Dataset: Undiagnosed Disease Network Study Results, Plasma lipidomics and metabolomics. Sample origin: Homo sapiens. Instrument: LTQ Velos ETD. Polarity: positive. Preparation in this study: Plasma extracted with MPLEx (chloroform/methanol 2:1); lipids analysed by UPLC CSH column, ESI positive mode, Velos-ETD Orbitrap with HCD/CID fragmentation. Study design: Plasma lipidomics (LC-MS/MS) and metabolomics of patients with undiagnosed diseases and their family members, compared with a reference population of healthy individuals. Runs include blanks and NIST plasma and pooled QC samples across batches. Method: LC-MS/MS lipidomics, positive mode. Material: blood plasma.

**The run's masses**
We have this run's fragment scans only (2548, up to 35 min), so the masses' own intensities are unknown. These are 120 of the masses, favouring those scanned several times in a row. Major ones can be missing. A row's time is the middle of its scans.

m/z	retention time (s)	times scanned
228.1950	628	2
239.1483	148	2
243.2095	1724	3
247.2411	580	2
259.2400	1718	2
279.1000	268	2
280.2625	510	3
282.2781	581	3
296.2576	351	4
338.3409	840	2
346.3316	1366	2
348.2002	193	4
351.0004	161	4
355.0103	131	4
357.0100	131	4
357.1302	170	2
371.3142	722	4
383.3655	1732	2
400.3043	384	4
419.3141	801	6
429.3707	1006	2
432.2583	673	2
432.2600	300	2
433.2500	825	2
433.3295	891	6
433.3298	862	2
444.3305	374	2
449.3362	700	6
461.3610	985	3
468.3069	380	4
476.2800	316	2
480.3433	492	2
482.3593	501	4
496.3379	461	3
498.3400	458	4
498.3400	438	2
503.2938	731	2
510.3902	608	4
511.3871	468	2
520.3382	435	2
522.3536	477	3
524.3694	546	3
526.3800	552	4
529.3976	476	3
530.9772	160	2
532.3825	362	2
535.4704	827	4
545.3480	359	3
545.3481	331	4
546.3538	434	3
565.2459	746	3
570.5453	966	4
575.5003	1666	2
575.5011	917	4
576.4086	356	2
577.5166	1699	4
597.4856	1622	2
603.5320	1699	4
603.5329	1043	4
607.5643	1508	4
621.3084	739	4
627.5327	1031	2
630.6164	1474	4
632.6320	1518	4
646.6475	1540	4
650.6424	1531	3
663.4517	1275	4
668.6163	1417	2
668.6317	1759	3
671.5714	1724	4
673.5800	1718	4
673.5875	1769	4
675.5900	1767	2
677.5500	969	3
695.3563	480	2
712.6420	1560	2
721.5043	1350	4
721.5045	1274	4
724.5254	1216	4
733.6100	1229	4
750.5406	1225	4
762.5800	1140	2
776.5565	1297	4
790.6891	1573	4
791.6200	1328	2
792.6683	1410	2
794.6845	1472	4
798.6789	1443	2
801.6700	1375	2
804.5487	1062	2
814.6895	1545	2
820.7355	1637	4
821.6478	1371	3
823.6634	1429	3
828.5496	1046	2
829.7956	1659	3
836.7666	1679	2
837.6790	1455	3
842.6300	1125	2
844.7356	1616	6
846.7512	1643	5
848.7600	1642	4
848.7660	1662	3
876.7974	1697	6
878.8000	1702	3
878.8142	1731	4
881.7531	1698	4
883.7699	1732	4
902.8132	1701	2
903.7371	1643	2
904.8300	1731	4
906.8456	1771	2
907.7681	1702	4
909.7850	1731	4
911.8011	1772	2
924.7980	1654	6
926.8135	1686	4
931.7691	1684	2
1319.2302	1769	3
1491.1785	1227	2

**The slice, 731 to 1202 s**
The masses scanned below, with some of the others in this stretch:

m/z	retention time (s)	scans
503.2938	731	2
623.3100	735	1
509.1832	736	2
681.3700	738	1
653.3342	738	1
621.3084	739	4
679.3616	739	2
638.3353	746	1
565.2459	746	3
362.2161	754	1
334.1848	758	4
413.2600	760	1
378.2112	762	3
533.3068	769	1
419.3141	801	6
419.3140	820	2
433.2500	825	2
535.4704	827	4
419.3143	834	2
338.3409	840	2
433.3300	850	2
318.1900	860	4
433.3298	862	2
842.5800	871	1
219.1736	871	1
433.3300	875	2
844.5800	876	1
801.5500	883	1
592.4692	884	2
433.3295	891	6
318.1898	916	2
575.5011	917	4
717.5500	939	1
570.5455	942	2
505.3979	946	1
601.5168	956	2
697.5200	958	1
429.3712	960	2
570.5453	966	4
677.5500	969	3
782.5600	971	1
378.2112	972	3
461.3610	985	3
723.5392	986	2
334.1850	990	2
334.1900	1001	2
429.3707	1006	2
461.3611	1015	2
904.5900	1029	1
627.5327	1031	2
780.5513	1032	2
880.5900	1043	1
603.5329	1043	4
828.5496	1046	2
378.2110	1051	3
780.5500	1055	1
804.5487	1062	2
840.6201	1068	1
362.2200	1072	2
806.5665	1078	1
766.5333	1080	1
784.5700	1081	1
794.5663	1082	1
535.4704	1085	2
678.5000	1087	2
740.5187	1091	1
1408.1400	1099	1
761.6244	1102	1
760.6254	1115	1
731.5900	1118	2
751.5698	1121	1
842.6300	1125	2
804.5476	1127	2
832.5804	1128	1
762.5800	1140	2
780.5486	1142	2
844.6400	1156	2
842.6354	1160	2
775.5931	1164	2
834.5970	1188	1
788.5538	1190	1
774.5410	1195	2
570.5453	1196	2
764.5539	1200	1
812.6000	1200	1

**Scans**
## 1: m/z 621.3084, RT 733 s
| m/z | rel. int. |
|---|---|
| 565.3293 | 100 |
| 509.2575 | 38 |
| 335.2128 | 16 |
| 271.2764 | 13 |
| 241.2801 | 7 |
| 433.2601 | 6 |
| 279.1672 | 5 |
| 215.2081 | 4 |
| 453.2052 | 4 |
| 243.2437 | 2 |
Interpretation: The ion is C33H51O7P2+. A better scan would help confirm this.

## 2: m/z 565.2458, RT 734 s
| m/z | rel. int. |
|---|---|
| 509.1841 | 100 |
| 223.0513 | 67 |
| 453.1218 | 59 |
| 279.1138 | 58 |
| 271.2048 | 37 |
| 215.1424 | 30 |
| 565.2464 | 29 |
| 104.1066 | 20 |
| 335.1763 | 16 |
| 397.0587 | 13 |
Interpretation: Ion formula probably C29H43O7P2+.
Annotated peaks:
215.1424: C15H19O+
223.0513: C11H12O3P+
271.2048: C19H27O+
279.1138: C15H20O3P+
335.1763: C19H28O3P+
397.0587: C17H19O7P2+
453.1218: C21H27O7P2+
509.1841: C25H35O7P2+ (loss of C4H8)
565.2464: C29H43O7P2+ precursor

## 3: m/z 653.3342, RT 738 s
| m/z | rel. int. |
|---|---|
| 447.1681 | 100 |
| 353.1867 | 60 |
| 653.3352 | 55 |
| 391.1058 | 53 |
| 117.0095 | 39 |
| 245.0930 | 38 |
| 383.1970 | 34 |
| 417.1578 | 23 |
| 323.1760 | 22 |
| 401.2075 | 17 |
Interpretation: Ion formula probably C34H55O8P2+.
Annotated peaks:
245.0930: C11H18O4P+
323.1760: C18H28O3P+
353.1867: C19H30O4P+
383.1970: C20H32O5P+
391.1058: C16H25O7P2+
417.1578: C19H31O6P2+
447.1681: C20H33O7P2+
653.3352: C34H55O8P2+ precursor

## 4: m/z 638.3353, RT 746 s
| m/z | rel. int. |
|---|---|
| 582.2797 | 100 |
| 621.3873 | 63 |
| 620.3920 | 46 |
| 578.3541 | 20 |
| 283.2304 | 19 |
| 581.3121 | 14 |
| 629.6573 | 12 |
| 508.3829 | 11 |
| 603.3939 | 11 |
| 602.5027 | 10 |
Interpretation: Ion formula probably C33H54NO7P2+. Another ion of the same compound would help confirm this.

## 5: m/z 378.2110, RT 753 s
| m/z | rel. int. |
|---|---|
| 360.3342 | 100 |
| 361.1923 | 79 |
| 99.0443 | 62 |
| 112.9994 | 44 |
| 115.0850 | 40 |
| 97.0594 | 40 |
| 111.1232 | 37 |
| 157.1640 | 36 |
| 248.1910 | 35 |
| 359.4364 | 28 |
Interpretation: Ion formula probably C17H32NO8+. A better scan would help confirm this. Much of the strong signal is not assigned to this ion.

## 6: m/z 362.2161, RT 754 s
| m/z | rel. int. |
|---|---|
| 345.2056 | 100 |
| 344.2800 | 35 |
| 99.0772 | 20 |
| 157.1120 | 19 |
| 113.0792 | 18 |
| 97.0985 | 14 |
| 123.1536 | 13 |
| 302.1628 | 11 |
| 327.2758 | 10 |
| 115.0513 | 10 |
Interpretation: The ion is C17H32NO7+. A better scan would help confirm this. Much of the strong signal is not assigned to this ion.

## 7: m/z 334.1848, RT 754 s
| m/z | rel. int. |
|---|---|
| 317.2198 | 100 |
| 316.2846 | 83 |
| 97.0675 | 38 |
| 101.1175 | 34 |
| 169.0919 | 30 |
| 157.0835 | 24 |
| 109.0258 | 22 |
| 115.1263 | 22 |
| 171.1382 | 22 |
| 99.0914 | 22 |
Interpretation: Low-mass fragments fit 171.1382 C10H19O2+, 99.0914 C5H11N2+.

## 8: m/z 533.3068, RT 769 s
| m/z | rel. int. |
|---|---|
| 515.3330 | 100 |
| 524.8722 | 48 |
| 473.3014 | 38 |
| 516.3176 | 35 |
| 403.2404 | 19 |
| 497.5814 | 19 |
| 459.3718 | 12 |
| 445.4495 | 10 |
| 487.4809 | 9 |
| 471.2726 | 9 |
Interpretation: Ion formula probably C30H45O8+. A better scan would help confirm this. Much of the strong signal is not assigned to this ion.

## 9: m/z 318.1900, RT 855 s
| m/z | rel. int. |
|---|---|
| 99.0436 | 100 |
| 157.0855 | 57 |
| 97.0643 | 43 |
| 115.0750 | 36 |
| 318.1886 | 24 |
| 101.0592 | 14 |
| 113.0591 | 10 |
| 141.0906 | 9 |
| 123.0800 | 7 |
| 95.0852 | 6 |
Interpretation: The ion is C15H28NO6+.
Annotated peaks:
95.0852: C7H11+
97.0643: C6H9O+
99.0436: C5H7O2+
101.0592: C5H9O2+
113.0591: C6H9O2+
115.0750: C6H11O2+
123.0800: C8H11O+
141.0906: C8H13O2+
157.0855: C8H13O3+
318.1886: C15H28NO6+ precursor

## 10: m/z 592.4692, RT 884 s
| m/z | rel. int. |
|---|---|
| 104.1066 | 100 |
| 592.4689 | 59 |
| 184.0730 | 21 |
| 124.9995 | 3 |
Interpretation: [M+H]+ of LPC O-24:1, C32H66NO6P.
Annotated peaks:
104.1066: C5H14NO+
184.0730: C5H15NO4P+
592.4689: C32H67NO6P+ precursor

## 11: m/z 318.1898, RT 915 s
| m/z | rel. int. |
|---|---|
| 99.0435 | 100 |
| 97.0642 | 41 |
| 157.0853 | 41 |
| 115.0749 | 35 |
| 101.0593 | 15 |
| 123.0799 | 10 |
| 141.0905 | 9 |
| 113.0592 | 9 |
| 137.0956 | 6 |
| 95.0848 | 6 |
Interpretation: Ion C15H28NO6+, likely [M+NH4]+ of C15H24O6; structure open.
Annotated peaks:
95.0848: C7H11+
97.0642: C6H9O+
99.0435: C5H7O2+
101.0593: C5H9O2+
113.0592: C6H9O2+
115.0749: C6H11O2+
123.0799: C8H11O+
137.0956: C9H13O+
141.0905: C8H13O2+
157.0853: C8H13O3+

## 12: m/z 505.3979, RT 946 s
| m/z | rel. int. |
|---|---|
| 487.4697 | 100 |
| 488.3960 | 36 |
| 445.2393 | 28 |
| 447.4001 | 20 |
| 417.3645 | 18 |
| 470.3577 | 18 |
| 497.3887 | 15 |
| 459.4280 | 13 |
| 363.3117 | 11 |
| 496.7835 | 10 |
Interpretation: Ion formula probably C30H53N2O4+. A better scan would help confirm this.

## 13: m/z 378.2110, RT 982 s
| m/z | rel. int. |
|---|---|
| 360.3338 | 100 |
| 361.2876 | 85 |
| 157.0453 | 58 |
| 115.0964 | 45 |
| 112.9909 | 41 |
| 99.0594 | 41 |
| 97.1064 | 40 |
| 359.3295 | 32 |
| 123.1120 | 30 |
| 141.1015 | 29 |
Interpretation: Low-mass fragments fit 141.1015 C7H13N2O+.

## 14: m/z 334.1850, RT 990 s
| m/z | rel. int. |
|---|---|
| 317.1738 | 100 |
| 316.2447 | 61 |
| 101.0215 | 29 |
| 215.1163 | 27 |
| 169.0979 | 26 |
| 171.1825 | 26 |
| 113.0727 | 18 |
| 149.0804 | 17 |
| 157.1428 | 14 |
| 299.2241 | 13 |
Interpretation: Low-mass fragments fit 149.0804 C6H13O4+.

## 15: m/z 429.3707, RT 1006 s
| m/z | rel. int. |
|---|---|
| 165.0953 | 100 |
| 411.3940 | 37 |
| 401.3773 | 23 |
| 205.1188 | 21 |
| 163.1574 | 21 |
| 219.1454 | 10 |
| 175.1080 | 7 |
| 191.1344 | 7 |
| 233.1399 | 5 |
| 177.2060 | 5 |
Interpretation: Ion formula probably C29H49O2+. Much of the strong signal is not assigned to this ion.

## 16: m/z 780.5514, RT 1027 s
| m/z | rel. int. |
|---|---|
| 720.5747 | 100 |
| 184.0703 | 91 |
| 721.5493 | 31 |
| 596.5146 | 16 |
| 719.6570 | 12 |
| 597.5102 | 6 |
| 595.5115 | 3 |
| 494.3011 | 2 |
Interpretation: The ion is C44H79NO8P+.

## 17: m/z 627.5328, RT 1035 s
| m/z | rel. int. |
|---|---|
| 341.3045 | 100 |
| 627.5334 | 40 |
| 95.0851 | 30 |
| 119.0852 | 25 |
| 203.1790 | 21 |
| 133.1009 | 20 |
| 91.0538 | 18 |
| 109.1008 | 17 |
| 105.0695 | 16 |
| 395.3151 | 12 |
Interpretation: Ion formula probably C41H71O4+.
Annotated peaks:
91.0538: C7H7+
95.0851: C7H11+
105.0695: C8H9+
109.1008: C8H13+
119.0852: C9H11+
133.1009: C10H13+
203.1790: C15H23+
341.3045: C21H41O3+
395.3151: C24H43O4+
627.5334: C41H71O4+ precursor

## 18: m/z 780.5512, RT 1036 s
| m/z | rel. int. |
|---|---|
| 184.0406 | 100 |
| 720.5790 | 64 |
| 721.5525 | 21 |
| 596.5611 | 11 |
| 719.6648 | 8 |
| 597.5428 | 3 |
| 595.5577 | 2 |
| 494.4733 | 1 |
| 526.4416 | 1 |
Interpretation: The ion is C44H79NO8P+. A better scan would help confirm this.

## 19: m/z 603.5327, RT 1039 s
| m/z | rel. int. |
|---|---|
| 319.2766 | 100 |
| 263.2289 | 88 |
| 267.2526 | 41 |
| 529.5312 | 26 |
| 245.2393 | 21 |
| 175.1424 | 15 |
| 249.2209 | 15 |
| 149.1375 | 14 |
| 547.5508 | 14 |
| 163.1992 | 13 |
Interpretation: Ion formula probably C39H71O4+. A better scan would help confirm this.

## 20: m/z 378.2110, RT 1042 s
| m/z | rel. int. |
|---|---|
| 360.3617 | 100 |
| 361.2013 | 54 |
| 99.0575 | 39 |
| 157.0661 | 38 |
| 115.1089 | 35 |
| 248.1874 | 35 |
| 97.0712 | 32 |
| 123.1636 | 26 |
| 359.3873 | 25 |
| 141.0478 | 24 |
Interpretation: Not annotated.

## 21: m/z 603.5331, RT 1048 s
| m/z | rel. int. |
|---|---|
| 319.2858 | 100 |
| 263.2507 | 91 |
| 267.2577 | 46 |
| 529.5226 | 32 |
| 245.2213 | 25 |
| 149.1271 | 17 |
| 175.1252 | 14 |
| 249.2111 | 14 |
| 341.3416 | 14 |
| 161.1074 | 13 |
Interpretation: Ion formula probably C39H71O4+.

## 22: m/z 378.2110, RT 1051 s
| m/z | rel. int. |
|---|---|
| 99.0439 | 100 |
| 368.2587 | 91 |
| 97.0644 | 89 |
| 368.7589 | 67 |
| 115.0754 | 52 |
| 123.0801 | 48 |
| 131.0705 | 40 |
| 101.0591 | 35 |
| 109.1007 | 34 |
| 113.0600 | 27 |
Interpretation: Ion formula probably C17H32NO8+. This spectrum alone may not be enough to confirm it.
Annotated peaks:
97.0644: C6H9O+
99.0439: C5H7O2+
101.0591: C5H9O2+
109.1007: C8H13+
113.0600: C6H9O2+
115.0754: C6H11O2+
123.0801: C8H11O+
131.0705: C6H11O3+

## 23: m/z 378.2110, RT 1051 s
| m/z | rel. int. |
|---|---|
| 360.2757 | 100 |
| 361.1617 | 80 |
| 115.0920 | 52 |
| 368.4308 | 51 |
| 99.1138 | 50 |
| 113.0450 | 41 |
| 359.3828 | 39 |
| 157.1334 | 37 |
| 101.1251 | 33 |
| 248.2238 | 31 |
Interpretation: Low-mass fragments fit 157.1334 C8H17N2O+.

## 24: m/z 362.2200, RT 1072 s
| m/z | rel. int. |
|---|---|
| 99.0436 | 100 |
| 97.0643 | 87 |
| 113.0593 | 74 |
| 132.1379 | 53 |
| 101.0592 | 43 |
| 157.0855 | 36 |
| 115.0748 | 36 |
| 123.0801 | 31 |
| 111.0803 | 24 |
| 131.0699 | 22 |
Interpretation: Low-mass fragments fit 157.0855 C8H13O3+, 132.1379 C7H18NO+, 131.0699 C6H11O3+, 123.0801 C8H11O+, 115.0748 C6H11O2+, 113.0593 C6H9O2+, 111.0803 C7H11O+, 101.0592 C5H9O2+, 99.0436 C5H7O2+, 97.0643 C6H9O+.

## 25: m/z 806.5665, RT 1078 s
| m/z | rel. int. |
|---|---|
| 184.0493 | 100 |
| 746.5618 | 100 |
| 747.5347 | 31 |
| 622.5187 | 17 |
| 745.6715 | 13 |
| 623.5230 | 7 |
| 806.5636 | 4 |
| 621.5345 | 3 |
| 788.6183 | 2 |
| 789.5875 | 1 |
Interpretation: Ion formula probably C46H81NO8P+. A better scan would help confirm this.

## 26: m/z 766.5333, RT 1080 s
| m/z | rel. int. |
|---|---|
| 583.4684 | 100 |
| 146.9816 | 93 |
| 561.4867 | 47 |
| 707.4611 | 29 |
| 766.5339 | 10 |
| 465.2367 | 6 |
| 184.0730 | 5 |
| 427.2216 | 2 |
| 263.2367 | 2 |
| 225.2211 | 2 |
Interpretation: Ion C41H78NNaO8P+, likely [M+Na]+ of C41H78NO8P; structure open.
Annotated peaks:
146.9816: C2H5NaO4P+
465.2367: C23H39NaO6P+
561.4867: C36H65O4+
707.4611: C38H69NaO8P+ (loss of C3H9N)
766.5339: C41H78NNaO8P+ precursor

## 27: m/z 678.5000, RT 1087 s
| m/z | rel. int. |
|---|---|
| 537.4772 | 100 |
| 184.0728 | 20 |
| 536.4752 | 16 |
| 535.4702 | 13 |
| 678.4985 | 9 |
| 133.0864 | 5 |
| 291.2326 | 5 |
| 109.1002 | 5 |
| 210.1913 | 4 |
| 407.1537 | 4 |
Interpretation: Ion formula probably C44H69ClNO2+. A better scan would help confirm this.

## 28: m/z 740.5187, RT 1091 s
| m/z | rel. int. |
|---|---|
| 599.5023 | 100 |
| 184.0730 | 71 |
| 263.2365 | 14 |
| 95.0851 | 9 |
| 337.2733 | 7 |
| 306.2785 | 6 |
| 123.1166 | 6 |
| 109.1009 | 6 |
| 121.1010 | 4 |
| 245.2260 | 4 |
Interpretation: The ion is C41H75NO8P+.
Annotated peaks:
95.0851: C7H11+
109.1009: C8H13+
123.1166: C9H15+
184.0730: C5H15NO4P+
263.2365: C18H31O+
306.2785: C20H36NO+
337.2733: C21H37O3+
599.5023: C39H67O4+

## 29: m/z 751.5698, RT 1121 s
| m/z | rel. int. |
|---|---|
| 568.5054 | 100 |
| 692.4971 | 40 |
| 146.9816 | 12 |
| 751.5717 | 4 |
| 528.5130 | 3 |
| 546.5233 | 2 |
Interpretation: [M+Na]+ of SM 36:2;O2, C41H81N2O6P.
Annotated peaks:
146.9816: C2H5NaO4P+
692.4971: C38H72NNaO6P+ (loss of C3H9N)
751.5717: C41H81N2NaO6P+ precursor

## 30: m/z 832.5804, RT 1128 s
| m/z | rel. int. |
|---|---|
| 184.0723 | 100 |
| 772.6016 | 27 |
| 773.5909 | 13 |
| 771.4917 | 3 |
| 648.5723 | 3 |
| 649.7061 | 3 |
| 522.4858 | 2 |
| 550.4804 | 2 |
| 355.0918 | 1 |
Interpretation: PC 40:7, C48H82NO8P, [M+H]+; phosphatidylcholine by its class-specific fragments. Sum composition; the individual chains are not resolved.
Annotated peaks:
184.0723: C5H15NO4P+

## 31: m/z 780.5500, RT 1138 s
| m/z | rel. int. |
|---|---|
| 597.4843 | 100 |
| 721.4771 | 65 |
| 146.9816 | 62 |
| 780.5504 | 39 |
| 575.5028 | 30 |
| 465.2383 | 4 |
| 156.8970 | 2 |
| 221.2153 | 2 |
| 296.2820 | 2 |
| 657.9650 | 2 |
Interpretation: Ion C42H80NNaO8P+, likely [M+Na]+ of C42H80NO8P; structure open. Class: Glycerophospholipids.
Annotated peaks:
146.9816: C2H5NaO4P+
575.5028: C37H67O4+
721.4771: C39H71NaO8P+ (loss of C3H9N)
780.5504: C42H80NNaO8P+ precursor

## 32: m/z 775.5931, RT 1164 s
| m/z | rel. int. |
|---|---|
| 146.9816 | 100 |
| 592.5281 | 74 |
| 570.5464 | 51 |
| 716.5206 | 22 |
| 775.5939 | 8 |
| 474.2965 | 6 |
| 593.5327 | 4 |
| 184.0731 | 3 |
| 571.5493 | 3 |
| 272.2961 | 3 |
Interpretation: Ion formula probably C42H84N2O8P+. A better scan would help confirm this.
Annotated peaks:
474.2965: C24H45NO6P+
592.5281: C37H70NO4+
716.5206: C39H75NO8P+ (loss of C3H9N)
775.5939: C42H84N2O8P+ precursor

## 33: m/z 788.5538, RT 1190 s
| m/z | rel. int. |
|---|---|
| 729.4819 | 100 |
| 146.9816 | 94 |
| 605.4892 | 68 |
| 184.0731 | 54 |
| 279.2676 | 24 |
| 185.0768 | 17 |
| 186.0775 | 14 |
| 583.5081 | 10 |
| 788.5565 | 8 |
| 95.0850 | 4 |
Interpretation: [M+Na]+ of PC O-36:5, C44H80NO7P.
Annotated peaks:
95.0850: C7H11+
146.9816: C2H5NaO4P+
279.2676: C19H35O+
583.5081: C39H67O3+
729.4819: C41H71NaO7P+ (loss of C3H9N)
788.5565: C44H80NNaO7P+ precursor

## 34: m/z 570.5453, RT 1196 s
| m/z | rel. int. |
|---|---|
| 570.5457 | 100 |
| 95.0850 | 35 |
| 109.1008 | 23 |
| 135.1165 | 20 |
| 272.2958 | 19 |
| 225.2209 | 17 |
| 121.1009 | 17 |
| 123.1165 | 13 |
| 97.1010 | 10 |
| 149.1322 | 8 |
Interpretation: Ion formula probably C35H72NO4+. A better scan would help confirm this.
Annotated peaks:
95.0850: C7H11+
97.1010: C7H13+
109.1008: C8H13+
121.1009: C9H13+
123.1165: C9H15+
135.1165: C10H15+
149.1322: C11H17+
225.2209: C15H29O+
570.5457: C35H72NO4+ precursor

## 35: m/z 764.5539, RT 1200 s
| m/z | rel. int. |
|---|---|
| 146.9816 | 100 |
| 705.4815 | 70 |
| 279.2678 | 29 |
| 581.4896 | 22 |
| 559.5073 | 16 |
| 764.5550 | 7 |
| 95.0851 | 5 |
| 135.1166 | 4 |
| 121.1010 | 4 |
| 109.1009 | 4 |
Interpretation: Ion C42H80NNaO7P+, likely [M+Na]+ of C42H80NO7P; structure open.
Annotated peaks:
95.0851: C7H11+
146.9816: C2H5NaO4P+
279.2678: C19H35O+
559.5073: C37H67O3+
705.4815: C39H71NaO7P+ (loss of C3H9N)
764.5550: C42H80NNaO7P+ precursor

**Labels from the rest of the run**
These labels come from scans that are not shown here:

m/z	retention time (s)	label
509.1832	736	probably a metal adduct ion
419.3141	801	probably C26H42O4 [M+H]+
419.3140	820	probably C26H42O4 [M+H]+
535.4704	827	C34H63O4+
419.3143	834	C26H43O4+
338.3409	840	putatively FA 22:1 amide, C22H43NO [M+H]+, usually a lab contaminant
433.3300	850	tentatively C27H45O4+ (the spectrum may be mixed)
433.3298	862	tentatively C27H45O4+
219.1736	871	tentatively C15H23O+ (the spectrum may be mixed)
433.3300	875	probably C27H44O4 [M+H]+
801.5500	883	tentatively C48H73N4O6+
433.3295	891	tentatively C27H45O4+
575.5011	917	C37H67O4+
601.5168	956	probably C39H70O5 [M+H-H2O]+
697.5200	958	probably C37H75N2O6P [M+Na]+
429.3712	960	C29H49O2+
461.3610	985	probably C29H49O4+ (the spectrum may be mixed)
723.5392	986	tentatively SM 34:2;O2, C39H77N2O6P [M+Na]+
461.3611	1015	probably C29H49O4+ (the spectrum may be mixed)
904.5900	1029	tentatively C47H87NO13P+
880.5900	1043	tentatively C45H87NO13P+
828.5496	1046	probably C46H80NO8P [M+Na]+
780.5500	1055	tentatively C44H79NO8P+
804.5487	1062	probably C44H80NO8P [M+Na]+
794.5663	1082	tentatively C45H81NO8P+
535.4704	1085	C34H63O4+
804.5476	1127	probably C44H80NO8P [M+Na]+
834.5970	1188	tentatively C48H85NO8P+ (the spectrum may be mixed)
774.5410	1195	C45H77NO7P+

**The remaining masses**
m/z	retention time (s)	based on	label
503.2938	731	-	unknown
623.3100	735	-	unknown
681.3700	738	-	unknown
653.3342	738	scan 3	tentatively C34H55O8P2+
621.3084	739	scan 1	probably C33H51O7P2+
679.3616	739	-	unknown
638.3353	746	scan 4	tentatively C33H54NO7P2+
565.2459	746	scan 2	tentatively C29H43O7P2+
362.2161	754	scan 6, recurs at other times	probably C17H32NO7+ (the spectrum may be mixed) (perhaps background, or a peak's tail)
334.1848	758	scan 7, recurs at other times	unknown (perhaps background, or a peak's tail)
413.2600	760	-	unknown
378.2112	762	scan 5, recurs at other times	tentatively C17H32NO8+ (the spectrum may be mixed) (perhaps background, or a peak's tail)
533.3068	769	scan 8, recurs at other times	tentatively C30H45O8+ (the spectrum may be mixed) (perhaps background, or a peak's tail)
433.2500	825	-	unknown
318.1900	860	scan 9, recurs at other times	C15H28NO6+ (perhaps background, or a peak's tail)
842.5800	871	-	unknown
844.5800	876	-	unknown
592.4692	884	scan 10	LPC O-24:1, C32H66NO6P [M+H]+
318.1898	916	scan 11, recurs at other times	probably C15H24O6 [M+NH4]+ (perhaps background, or a peak's tail)
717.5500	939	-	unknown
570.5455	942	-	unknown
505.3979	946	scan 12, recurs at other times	tentatively C30H53N2O4+ (perhaps background, or a peak's tail)
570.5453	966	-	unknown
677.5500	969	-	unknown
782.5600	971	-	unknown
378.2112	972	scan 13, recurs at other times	unknown (perhaps background, or a peak's tail)
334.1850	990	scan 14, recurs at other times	unknown (perhaps background, or a peak's tail)
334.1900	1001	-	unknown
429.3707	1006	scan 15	tentatively C29H49O2+ (the spectrum may be mixed)
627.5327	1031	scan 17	tentatively C41H71O4+
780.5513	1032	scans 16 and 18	probably C44H79NO8P+
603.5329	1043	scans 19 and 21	tentatively C39H71O4+
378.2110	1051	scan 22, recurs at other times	tentatively C17H32NO8+ (perhaps background, or a peak's tail)
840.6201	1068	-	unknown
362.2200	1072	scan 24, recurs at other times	unknown (perhaps background, or a peak's tail)
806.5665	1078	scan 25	tentatively C46H81NO8P+
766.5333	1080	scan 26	probably C41H78NO8P [M+Na]+
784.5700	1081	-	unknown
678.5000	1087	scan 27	tentatively C44H69ClNO2+
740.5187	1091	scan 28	C41H75NO8P+
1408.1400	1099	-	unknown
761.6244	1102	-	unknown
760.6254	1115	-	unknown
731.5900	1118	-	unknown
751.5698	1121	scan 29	SM 36:2;O2, C41H81N2O6P [M+Na]+
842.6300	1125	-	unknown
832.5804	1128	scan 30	PC 40:7, C48H82NO8P [M+H]+
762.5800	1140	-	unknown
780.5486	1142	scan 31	probably C42H80NO8P [M+Na]+
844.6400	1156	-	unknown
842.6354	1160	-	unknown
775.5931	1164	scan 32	tentatively C42H84N2O8P+
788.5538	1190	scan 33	PC O-36:5, C44H80NO7P [M+Na]+
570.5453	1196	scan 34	tentatively C35H72NO4+
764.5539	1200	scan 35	probably C42H80NO7P [M+Na]+
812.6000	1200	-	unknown